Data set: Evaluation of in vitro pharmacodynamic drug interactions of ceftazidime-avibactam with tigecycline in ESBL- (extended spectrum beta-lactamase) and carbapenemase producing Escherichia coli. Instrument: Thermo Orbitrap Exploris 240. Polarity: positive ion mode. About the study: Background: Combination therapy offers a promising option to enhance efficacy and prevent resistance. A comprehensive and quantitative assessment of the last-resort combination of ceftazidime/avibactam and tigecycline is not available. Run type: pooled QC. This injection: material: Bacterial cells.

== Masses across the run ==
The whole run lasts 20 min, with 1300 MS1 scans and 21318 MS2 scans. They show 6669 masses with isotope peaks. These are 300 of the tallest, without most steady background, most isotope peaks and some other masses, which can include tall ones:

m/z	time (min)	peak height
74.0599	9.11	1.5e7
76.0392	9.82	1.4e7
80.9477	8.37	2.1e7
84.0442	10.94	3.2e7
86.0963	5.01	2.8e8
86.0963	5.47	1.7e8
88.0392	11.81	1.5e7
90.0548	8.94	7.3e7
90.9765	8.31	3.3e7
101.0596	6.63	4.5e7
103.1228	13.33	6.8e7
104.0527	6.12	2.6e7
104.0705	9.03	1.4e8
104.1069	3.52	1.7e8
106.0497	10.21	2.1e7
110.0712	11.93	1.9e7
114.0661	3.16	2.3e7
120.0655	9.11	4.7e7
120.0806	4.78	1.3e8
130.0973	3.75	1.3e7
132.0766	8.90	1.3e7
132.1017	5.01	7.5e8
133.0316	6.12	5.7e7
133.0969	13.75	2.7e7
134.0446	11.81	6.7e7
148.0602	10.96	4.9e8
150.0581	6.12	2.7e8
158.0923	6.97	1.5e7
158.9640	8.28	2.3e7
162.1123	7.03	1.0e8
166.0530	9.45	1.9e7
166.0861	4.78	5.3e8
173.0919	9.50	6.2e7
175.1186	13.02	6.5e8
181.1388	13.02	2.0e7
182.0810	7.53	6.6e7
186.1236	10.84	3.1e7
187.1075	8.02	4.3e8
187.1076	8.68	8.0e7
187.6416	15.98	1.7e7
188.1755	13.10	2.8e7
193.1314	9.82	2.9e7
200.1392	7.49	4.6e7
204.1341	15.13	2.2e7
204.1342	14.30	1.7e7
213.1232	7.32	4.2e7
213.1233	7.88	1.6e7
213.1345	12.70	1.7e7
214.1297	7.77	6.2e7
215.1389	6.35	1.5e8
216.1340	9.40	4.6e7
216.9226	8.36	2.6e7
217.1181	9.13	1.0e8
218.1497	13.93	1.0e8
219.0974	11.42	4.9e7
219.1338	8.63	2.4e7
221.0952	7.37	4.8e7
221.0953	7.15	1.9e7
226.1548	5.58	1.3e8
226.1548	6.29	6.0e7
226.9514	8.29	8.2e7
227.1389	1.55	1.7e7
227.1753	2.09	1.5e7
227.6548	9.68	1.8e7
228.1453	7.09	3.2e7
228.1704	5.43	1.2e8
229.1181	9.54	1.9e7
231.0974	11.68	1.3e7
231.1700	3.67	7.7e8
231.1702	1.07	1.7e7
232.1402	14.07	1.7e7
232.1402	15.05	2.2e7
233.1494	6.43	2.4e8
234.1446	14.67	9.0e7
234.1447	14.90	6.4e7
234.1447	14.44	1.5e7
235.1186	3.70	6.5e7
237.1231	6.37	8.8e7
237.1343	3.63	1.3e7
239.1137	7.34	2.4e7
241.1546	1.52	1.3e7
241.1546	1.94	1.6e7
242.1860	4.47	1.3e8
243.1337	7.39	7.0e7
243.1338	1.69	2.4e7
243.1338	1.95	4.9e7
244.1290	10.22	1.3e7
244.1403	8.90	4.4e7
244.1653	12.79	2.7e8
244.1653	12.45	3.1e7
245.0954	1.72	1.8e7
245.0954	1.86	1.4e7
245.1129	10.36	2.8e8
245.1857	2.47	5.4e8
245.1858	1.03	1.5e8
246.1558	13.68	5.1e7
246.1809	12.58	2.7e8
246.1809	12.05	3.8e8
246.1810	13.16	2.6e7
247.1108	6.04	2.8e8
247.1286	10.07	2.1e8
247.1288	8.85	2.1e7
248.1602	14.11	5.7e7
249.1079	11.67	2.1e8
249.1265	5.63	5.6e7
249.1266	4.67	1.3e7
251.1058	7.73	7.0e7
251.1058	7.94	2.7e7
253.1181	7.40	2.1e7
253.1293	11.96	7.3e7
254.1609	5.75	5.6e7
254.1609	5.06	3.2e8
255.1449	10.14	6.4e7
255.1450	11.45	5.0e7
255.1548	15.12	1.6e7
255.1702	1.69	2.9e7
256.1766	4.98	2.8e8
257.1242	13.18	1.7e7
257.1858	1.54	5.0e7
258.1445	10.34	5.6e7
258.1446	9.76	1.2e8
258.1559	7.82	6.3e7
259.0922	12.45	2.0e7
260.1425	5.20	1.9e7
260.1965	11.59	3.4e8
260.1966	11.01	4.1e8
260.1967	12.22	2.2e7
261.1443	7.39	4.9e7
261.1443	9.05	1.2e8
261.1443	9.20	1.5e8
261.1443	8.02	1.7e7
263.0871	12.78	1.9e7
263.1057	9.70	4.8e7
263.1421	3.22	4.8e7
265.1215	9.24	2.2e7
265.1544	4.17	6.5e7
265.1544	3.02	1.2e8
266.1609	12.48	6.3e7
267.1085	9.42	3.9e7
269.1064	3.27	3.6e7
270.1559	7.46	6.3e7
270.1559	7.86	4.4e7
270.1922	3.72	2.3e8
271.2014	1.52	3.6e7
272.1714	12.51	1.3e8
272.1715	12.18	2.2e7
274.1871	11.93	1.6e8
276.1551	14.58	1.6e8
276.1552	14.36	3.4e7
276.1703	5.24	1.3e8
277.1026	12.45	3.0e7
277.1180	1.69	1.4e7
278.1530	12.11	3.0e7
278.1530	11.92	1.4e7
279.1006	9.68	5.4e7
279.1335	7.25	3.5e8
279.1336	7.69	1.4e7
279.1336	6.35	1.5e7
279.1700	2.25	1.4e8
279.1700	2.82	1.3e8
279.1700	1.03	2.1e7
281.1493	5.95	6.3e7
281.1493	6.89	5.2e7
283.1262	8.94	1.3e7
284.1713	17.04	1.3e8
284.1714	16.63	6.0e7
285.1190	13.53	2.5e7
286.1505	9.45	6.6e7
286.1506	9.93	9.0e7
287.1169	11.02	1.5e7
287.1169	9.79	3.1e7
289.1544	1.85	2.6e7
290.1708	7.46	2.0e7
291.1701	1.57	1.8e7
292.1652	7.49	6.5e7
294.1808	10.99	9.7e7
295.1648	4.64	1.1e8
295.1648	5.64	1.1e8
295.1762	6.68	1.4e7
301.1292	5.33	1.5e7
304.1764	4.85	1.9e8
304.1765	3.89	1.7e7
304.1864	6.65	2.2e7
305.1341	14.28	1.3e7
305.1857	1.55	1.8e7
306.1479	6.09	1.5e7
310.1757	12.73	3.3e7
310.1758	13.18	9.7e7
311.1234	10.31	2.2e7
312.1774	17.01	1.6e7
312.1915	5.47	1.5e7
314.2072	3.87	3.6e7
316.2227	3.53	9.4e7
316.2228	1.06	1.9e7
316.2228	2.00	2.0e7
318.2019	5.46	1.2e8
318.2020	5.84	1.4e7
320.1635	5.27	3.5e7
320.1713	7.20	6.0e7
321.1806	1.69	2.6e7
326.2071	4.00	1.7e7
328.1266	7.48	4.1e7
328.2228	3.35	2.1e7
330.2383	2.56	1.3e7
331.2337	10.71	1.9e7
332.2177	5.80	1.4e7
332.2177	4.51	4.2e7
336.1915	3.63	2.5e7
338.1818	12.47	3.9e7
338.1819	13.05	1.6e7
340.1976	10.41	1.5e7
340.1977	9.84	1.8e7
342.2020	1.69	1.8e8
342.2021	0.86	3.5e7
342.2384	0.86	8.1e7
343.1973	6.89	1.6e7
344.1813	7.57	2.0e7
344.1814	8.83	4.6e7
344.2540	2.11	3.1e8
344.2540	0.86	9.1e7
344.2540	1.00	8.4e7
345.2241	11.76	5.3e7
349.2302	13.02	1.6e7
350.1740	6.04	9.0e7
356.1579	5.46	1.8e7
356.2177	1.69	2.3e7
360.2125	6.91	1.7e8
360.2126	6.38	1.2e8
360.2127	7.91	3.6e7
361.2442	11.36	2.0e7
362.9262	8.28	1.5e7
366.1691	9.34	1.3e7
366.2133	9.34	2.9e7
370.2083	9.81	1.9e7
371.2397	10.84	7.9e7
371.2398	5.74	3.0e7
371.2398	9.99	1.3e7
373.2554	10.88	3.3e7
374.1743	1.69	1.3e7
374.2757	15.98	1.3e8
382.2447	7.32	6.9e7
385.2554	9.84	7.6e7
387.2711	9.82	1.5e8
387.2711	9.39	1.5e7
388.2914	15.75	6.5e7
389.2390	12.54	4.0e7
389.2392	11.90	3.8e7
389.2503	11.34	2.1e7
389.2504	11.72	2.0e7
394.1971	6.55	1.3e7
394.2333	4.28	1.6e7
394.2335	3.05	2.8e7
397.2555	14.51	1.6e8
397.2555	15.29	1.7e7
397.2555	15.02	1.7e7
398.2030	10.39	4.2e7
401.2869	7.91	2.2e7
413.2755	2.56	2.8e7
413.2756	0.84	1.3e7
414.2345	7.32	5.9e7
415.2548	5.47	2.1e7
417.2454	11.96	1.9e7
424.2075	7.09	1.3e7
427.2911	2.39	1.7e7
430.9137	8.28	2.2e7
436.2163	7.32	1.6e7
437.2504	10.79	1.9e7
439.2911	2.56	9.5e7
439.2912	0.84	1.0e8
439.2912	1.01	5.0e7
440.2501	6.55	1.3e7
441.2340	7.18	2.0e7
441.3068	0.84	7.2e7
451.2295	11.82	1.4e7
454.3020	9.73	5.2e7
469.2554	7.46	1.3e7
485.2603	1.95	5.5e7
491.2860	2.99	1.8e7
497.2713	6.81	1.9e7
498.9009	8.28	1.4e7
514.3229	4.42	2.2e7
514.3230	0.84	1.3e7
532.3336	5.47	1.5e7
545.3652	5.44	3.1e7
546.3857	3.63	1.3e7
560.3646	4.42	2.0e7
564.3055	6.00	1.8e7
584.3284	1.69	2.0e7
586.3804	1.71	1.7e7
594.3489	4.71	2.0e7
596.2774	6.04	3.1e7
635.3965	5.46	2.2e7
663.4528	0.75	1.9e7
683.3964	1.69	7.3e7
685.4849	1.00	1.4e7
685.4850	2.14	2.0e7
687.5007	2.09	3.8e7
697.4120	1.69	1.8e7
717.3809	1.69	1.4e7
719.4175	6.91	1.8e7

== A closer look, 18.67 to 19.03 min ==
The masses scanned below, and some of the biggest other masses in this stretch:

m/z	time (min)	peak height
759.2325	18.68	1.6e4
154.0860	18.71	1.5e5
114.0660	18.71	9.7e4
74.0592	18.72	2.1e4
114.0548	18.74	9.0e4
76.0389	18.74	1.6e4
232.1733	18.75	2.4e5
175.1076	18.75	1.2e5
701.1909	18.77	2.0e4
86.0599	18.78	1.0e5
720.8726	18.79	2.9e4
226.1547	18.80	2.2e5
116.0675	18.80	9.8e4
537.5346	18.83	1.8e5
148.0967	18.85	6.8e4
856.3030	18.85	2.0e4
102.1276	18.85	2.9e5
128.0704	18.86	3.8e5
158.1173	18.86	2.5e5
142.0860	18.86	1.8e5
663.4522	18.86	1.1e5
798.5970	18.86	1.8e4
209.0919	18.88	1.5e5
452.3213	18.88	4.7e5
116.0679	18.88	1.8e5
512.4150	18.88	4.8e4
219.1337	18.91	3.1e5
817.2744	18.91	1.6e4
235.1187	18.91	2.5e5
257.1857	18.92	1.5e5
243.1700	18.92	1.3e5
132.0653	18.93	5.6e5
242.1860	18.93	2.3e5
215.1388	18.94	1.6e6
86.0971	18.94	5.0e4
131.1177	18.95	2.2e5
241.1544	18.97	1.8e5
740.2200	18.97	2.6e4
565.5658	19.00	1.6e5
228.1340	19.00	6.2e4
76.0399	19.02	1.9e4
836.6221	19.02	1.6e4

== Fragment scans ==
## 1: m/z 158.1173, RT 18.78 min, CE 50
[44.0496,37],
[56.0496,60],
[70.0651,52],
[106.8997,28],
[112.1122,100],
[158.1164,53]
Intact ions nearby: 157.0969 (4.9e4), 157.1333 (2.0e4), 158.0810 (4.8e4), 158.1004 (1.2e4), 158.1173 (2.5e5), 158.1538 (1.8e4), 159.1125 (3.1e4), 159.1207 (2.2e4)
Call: Likely formula C8H15NO2 ([M+H]+, ion C8H16NO2+). (p = 0.91).
Fragment ions:
  44.0496 = C2H6N+
  56.0496 = C3H6N+
  70.0651 = C4H8N+ (C4H8O2 lost)
  112.1122 = C7H14N+ (CH2O2 lost)
  158.1164 = C8H16NO2+ precursor

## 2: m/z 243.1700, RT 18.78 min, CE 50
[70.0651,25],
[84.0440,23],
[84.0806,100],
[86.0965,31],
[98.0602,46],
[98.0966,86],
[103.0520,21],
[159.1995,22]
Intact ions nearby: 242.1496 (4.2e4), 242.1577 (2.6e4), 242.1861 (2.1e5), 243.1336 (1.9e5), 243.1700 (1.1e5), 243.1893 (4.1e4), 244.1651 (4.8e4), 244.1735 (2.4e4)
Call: Ion formula C12H23N2O3+; adduct and structure open. (p = 0.96).
Fragment ions:
  70.0651 = C4H8N+
  84.0440 = C4H6NO+
  84.0806 = C5H10N+
  86.0965 = C5H12N+
  98.0602 = C5H8NO+
  98.0966 = C6H12N+

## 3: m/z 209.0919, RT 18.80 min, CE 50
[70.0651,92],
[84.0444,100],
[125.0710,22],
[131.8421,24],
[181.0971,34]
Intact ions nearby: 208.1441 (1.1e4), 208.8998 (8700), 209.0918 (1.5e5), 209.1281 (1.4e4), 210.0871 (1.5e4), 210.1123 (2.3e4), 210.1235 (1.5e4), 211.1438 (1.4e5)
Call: Ion formula C10H13N2O3+; adduct and structure open. (p = 0.99). Likely class: Carboxylic acids and derivatives.
Fragment ions:
  70.0651 = C4H8N+
  84.0444 = C4H6NO+
  125.0710 = C6H9N2O+ (C4H4O2 lost)
  181.0971 = C9H13N2O2+ (CO lost)
Candidates for C10H14N2O4 [M+H-H2O]+, with the chance of each:
  PyroGlu-Pro, O=C1CCC(C(=O)N2CCCC2C(=O)O)N1: 10%
  other: 90%

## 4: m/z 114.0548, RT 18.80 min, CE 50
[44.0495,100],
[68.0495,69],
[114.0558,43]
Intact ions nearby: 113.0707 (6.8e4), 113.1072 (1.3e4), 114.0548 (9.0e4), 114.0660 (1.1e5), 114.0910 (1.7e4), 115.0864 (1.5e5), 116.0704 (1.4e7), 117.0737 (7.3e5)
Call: Likely formula C5H7NO2 ([M+H]+, ion C5H8NO2+). (p = 0.85) Likely class: Carboxylic acids and derivatives. The spectrum may be mixed.
Fragment ions:
  44.0495 = C2H6N+ (C3H2O2 lost)
  68.0495 = C4H6N+ (CH2O2 lost)
  114.0558 = C5H8NO2+ precursor
Candidates for C5H7NO2 [M+H]+, with the chance of each:
  1-Pyrroline-5-carboxylic acid, O=C(O)C1CCC=N1: 11%
  Propargylglycine, C#CCC(N)C(=O)O: 5%
  Acetic acid, 2-(prop-2-ynylamino)-, C#CCNCC(=O)O: 5%
  other: 79%

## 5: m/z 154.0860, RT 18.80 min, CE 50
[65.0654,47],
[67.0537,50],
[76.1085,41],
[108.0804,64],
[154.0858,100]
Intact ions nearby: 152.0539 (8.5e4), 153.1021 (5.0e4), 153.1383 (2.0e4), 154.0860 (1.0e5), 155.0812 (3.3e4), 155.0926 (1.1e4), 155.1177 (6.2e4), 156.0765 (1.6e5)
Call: Likely formula C8H11NO2 ([M+H]+, ion C8H12NO2+). (p = 0.79).
Fragment ions:
  67.0537 = C5H7+ (C3H5NO2 lost)
  108.0804 = C7H10N+ (CH2O2 lost)
  154.0858 = C8H12NO2+ precursor

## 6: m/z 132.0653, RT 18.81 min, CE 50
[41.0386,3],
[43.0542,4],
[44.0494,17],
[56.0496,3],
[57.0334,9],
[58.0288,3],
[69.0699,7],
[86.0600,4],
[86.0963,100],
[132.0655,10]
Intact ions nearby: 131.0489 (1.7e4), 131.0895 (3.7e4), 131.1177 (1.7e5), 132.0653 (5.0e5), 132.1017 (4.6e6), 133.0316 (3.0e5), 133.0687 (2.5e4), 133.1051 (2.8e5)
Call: Ion formula C5H10NO3+; adduct and structure open. Much of the strong signal is not assigned to this ion. The spectrum may be mixed.

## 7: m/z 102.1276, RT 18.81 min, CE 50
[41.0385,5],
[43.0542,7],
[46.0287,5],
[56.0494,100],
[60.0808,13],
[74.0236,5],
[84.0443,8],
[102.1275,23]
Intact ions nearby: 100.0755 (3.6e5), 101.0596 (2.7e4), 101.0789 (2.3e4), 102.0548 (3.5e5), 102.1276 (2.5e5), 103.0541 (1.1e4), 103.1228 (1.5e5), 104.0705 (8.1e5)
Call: Likely formula C6H15N ([M+H]+, ion C6H16N+). The spectrum may be mixed.

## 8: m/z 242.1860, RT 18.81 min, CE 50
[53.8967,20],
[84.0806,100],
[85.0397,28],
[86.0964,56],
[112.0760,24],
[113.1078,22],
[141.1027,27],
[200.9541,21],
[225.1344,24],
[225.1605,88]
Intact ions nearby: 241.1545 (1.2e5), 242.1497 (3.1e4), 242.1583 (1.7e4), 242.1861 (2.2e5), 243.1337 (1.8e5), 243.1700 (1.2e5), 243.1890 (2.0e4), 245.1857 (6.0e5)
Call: Likely formula C12H23N3O2 ([M+H]+, ion C12H24N3O2+). (p = 0.76).
Fragment ions:
  84.0806 = C5H10N+
  85.0397 = C3H5N2O+
  86.0964 = C5H12N+
  112.0760 = C6H10NO+
  113.1078 = C6H13N2+
  141.1027 = C7H13N2O+
  225.1605 = C12H21N2O2+ (NH3 lost)

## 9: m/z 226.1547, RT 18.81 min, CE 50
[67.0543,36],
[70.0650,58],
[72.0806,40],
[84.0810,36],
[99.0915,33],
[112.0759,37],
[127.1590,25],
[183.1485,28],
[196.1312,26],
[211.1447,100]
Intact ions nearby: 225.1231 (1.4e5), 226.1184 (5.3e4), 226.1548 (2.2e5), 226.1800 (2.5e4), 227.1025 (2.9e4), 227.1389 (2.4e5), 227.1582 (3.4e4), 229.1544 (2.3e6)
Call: Ion formula C11H20N3O2+; adduct and structure open. (p = 0.94).
Fragment ions:
  67.0543 = C5H7+
  70.0650 = C4H8N+
  72.0806 = C4H10N+
  84.0810 = C5H10N+
  99.0915 = C5H11N2+
  112.0759 = C6H10NO+
  183.1485 = C10H19N2O+ (HNCO lost)

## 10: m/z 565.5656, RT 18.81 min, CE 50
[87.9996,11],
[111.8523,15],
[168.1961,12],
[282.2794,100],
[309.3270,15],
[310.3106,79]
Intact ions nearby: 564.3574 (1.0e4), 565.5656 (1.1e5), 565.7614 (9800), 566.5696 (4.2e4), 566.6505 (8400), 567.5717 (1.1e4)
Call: Likely formula C36H72N2O2 ([M+H]+, ion C36H73N2O2+). (p = 0.98).
Fragment ions:
  282.2794 = C18H36NO+
  309.3270 = C20H41N2+
  310.3106 = C20H40NO+

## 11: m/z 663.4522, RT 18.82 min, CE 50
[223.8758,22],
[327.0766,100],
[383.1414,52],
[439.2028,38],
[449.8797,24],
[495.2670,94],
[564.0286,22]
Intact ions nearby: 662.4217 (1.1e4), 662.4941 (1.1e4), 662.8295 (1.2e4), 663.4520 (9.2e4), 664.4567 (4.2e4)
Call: Ion formula C42H64O4P+; adduct and structure open. (p = 0.98).
Fragment ions:
  383.1414 = C22H24O4P+
  439.2028 = C26H32O4P+
  495.2670 = C30H40O4P+

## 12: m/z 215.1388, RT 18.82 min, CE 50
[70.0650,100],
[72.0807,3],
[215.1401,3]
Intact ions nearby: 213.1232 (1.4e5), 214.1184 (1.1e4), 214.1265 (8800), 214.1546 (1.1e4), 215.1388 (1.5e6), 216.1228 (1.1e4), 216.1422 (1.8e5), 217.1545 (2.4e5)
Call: Likely H-Pro-Val-OH, CC(C)C(NC(=O)C1CCCN1)C(=O)O or a close isomer (C10H18N2O3, [M+H]+). (p = 0.78). Likely class: Carboxylic acids and derivatives.
Fragment ions:
  70.0650 = C4H8N+
  215.1401 = C10H19N2O3+ precursor

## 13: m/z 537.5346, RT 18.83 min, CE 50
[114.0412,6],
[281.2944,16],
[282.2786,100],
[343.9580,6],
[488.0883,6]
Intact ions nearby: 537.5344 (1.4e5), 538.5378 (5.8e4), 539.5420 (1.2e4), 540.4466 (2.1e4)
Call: Tentatively N-[2-(hexadecanoylamino)ethyl]hexadecanamide, CCCCCCCCCCCCCCCC(=O)NCCNC(=O)CCCCCCCCCCCCCCC or a related isomer (C34H68N2O2, [M+H]+). (p = 0.53).
Fragment ions:
  281.2944 = C18H37N2+
  282.2786 = C18H36NO+

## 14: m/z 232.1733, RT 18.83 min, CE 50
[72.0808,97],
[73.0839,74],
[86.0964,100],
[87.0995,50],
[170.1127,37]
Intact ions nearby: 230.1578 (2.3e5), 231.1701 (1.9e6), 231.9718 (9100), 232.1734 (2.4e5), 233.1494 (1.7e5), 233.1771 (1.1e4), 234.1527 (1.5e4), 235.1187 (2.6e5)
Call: Tentatively ValylIsoleucine, CCC(C)C(NC(=O)C(N)C(C)C)C(=O)O or a related isomer (C11H22N2O3, [M+H]+). The selected precursor is its M+1 isotope peak. (p = 0.51)

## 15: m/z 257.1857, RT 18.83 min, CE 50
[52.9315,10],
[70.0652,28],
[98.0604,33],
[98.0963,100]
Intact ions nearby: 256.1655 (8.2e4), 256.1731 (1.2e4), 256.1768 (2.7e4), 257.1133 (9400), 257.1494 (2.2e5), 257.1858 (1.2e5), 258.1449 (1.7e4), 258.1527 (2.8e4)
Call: Best ion formula, uncertain: C13H25N2O3+. (p = 0.83) The spectrum may be mixed.
Fragment ions:
  70.0652 = C4H8N+
  98.0604 = C5H8NO+
  98.0963 = C6H12N+

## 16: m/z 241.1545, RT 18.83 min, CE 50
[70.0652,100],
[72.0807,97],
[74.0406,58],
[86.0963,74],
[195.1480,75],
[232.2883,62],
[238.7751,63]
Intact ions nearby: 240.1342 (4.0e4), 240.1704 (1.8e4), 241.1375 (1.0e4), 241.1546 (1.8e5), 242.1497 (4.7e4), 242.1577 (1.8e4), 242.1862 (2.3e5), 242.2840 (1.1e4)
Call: Likely formula C12H20N2O3 ([M+H]+, ion C12H21N2O3+). (p = 0.70). Likely class: Carboxylic acids and derivatives.
Fragment ions:
  70.0652 = C4H8N+
  72.0807 = C4H10N+
  86.0963 = C5H12N+

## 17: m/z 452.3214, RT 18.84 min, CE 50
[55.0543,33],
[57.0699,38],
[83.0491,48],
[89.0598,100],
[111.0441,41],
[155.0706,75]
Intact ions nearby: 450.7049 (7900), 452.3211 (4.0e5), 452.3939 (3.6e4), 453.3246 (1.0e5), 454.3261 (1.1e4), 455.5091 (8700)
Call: [M+NH4]+ of C22H42O8: Bis[2-(2-butoxyethoxy)ethyl] hexandioate, CCCCOCCOCCOC(=O)CCCCC(=O)OCCOCCOCCCC, or an isomer much like it. (p = 0.91).
Fragment ions:
  55.0543 = C4H7+
  57.0699 = C4H9+
  83.0491 = C5H7O+
  89.0598 = C4H9O2+
  111.0441 = C6H7O2+
  155.0706 = C8H11O3+
Candidates for C22H42O8 [M+NH4]+, with the chance of each:
  Bis[2-(2-butoxyethoxy)ethyl] hexandioate, CCCCOCCOCCOC(=O)CCCCC(=O)OCCOCCOCCCC: 45%
  other: 55%

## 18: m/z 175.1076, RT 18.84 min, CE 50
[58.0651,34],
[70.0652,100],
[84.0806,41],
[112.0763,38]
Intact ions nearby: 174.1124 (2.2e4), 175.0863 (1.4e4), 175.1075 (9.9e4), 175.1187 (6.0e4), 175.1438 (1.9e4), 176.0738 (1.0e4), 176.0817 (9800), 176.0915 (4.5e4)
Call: Ion formula C7H15N2O3+; adduct and structure open. (p = 1.00). Likely class: Carboxylic acids and derivatives.
Fragment ions:
  58.0651 = C3H8N+
  70.0652 = C4H8N+
  84.0806 = C5H10N+ (C2H5NO3 lost)
  112.0763 = C6H10NO+ (CH5NO2 lost)

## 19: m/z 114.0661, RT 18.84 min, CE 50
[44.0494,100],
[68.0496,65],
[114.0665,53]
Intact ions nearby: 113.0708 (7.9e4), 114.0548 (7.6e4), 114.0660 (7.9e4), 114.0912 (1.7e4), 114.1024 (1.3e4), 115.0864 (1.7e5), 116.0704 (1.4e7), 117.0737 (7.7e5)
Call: [M+H]+ of C4H7N3O; best candidate, uncertain: Creatinine, CN1CC(=O)NC1=N. (p = 0.51) The spectrum may be mixed.
Fragment ions:
  44.0494 = C2H6N+ (C2H2N2O lost)
  114.0665 = C4H8N3O+ precursor
Candidates for C4H7N3O [M+H]+, with the chance of each:
  Creatinine, CN1CC(=O)NC1=N: 51%
  other: 49%

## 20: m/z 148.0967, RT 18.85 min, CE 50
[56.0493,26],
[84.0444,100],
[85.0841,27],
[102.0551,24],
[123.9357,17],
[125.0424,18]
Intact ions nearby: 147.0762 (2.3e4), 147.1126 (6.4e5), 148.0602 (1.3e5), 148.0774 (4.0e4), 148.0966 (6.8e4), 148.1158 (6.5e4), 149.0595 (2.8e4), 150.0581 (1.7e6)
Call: Ion formula C6H14NO3+; adduct and structure open. (p = 1.00).
Fragment ions:
  56.0493 = C3H6N+ (C3H8O3 lost)
  84.0444 = C4H6NO+
  102.0551 = C4H8NO2+ (C2H6O lost)

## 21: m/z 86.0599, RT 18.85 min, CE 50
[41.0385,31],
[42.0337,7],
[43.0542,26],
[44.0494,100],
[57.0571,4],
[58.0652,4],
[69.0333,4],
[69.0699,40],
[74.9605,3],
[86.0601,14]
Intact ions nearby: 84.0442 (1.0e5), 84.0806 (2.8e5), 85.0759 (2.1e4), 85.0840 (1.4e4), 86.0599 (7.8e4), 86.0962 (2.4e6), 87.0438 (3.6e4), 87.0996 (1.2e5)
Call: Likely formula C4H7NO ([M+H]+, ion C4H8NO+). (p = 0.90) The spectrum may be mixed.
Fragment ions:
  41.0385 = C3H5+ (CH3NO lost)
  42.0337 = C2H4N+ (C2H4O lost)
  43.0542 = C3H7+ (HNCO lost)
  44.0494 = C2H6N+ (C2H2O lost)
  86.0601 = C4H8NO+ precursor
Candidates for C4H7NO [M+H]+, with the chance of each:
  pyrrolidin-3-one, O=C1CCNC1: 10%
  2-methylazetidin-3-one, CC1NCC1=O: 3%
  other: 87%

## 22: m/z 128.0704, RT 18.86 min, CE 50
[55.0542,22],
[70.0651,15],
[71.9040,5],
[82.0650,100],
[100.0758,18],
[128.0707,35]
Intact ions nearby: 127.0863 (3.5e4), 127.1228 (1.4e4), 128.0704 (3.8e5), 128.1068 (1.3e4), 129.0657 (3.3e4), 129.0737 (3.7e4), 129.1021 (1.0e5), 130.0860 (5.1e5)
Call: Ion formula C6H10NO2+; adduct and structure open. (p = 1.00).
Fragment ions:
  55.0542 = C4H7+ (C2H3NO2 lost)
  70.0651 = C4H8N+ (C2H2O2 lost)
  82.0650 = C5H8N+ (CH2O2 lost)
  100.0758 = C5H10NO+ (CO lost)
  128.0707 = C6H10NO2+ precursor
Candidates, with the chance of each:
  O=C(O)C1=NCCCC1 as [M+H]+: 31%
  Isoguvacine, O=C(O)C1=CCNCC1 as [M+H]+: 7%
  O=C(O)C1CCC(O)CN1 as [M+H-H2O]+: 4%
  4-Methylene-proline, C=C1CNC(C(=O)O)C1 as [M+H]+: 4%
  other: 54%

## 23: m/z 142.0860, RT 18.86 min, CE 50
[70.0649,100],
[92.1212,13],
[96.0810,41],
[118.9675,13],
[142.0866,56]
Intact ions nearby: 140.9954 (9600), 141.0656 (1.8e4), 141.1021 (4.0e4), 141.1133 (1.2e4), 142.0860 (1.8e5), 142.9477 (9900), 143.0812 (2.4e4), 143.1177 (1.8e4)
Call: Ion formula C7H12NO2+; adduct and structure open. (p = 1.00).
Fragment ions:
  70.0649 = C4H8N+ (C3H4O2 lost)
  96.0810 = C6H10N+ (CH2O2 lost)
  142.0866 = C7H12NO2+ precursor

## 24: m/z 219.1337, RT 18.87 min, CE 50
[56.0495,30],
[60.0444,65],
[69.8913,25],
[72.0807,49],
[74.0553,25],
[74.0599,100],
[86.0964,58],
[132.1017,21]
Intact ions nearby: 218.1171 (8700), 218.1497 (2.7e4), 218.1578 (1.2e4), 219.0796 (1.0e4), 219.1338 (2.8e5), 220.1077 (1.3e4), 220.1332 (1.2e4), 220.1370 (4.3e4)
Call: Ion formula C9H19N2O4+; adduct and structure open. (p = 1.00).
Fragment ions:
  56.0495 = C3H6N+
  60.0444 = C2H6NO+
  72.0807 = C4H10N+
  74.0599 = C3H8NO+
  86.0964 = C5H12N+
  132.1017 = C6H14NO2+ (C3H5NO2 lost)

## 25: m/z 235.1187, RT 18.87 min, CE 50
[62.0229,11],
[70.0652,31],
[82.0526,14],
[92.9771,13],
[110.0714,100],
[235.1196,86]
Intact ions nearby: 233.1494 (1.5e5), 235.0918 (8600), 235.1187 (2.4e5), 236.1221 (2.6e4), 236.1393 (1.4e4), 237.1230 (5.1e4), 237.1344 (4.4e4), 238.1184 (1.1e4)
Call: Best structure, with high confidence: Cyclo(his-pro), O=C1C(Cc2cnc[nH]2)N=C(O)C2CCCN12 (C11H14N4O2, [M+H]+). (p = 0.96).
Fragment ions:
  62.0229 = CH4NO2+
  70.0652 = C4H8N+ pyrrolinium (proline/pyrrolidine immonium)
  110.0714 = C5H8N3+ histidine immonium
  235.1196 = C11H15N4O2+ precursor
Candidates for C11H14N4O2 [M+H]+, with the chance of each:
  Cyclo(his-pro), O=C1C(Cc2cnc[nH]2)N=C(O)C2CCCN12: 96%
  other: 4%

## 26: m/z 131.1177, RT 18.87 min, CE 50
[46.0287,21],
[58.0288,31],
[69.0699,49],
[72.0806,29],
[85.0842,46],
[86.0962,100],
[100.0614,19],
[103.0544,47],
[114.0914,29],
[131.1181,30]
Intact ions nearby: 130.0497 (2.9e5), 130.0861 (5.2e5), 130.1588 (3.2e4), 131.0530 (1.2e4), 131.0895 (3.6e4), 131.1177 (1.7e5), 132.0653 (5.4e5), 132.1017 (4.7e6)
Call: Likely formula C6H14N2O ([M+H]+, ion C6H15N2O+). (p = 0.96).
Fragment ions:
  46.0287 = CH4NO+ (C5H11N lost)
  58.0288 = C2H4NO+ (C4H11N lost)
  69.0699 = C5H9+ (CH6N2O lost)
  72.0806 = C4H10N+ (C2H5NO lost)
  86.0962 = C5H12N+ (CH3NO lost)
  114.0914 = C6H12NO+ (NH3 lost)
  131.1181 = C6H15N2O+ precursor
Candidates for C6H14N2O [M+H]+, with the chance of each:
  N-(5-aminopentyl)formamide, NCCCCCNC=O: 45%
  other: 55%

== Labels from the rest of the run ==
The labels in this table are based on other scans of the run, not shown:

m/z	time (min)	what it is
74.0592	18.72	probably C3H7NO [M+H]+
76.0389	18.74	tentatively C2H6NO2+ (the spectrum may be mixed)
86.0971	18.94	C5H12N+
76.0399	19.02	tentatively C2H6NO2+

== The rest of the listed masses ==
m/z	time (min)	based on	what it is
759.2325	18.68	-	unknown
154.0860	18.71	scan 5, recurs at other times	probably C8H11NO2 [M+H]+ (perhaps background, or a peak's tail)
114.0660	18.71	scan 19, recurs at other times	tentatively Creatinine, C4H7N3O [M+H]+ (the spectrum may be mixed) (perhaps background, or a peak's tail)
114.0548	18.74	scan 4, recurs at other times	probably C5H7NO2 [M+H]+ (the spectrum may be mixed) (perhaps background, or a peak's tail)
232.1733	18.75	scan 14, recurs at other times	perhaps an isotope peak of C11H23N2O3+ (perhaps background, or a peak's tail)
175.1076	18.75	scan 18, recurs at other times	C7H15N2O3+ (perhaps background, or a peak's tail)
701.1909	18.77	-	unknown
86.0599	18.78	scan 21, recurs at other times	probably C4H7NO [M+H]+ (the spectrum may be mixed) (perhaps background, or a peak's tail)
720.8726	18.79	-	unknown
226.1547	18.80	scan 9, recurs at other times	C11H20N3O2+ (perhaps background, or a peak's tail)
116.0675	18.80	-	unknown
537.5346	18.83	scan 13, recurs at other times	tentatively N-[2-(hexadecanoylamino)ethyl]hexadecanamide or an isomer, C34H68N2O2 [M+H]+, usually a lab contaminant (perhaps background, or a peak's tail)
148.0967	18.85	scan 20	C6H14NO3+
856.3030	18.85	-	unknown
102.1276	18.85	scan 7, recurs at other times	probably C6H15N [M+H]+ (the spectrum may be mixed) (perhaps background, or a peak's tail)
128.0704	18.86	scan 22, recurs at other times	C6H10NO2+ (perhaps background, or a peak's tail)
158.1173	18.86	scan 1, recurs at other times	probably C8H15NO2 [M+H]+ (perhaps background, or a peak's tail)
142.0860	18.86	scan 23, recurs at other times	C7H12NO2+ (perhaps background, or a peak's tail)
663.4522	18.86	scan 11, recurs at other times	C42H64O4P+ (perhaps background, or a peak's tail)
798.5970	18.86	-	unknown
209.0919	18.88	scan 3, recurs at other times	C10H13N2O3+ (perhaps background, or a peak's tail)
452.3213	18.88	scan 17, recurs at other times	Bis[2-(2-butoxyethoxy)ethyl] hexandioate or an isomer, C22H42O8 [M+NH4]+, usually a lab contaminant (perhaps background, or a peak's tail)
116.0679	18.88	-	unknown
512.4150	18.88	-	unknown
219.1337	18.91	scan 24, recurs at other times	C9H19N2O4+ (perhaps background, or a peak's tail)
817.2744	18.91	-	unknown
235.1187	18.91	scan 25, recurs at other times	Cyclo(his-pro), C11H14N4O2 [M+H]+ (perhaps background, or a peak's tail)
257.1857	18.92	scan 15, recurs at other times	tentatively C13H25N2O3+ (the spectrum may be mixed) (perhaps background, or a peak's tail)
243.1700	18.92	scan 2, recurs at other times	C12H23N2O3+ (perhaps background, or a peak's tail)
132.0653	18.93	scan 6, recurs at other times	probably C5H10NO3+ (the spectrum may be mixed) (perhaps background, or a peak's tail)
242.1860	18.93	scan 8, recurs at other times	probably C12H23N3O2 [M+H]+ (perhaps background, or a peak's tail)
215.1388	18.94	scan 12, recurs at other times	likely H-Pro-Val-OH or an isomer, C10H18N2O3 [M+H]+ (perhaps background, or a peak's tail)
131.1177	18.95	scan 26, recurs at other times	probably C6H14N2O [M+H]+ (perhaps background, or a peak's tail)
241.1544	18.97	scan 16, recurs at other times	probably C12H20N2O3 [M+H]+ (perhaps background, or a peak's tail)
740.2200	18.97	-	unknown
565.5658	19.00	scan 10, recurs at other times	probably C36H72N2O2 [M+H]+ (perhaps background, or a peak's tail)
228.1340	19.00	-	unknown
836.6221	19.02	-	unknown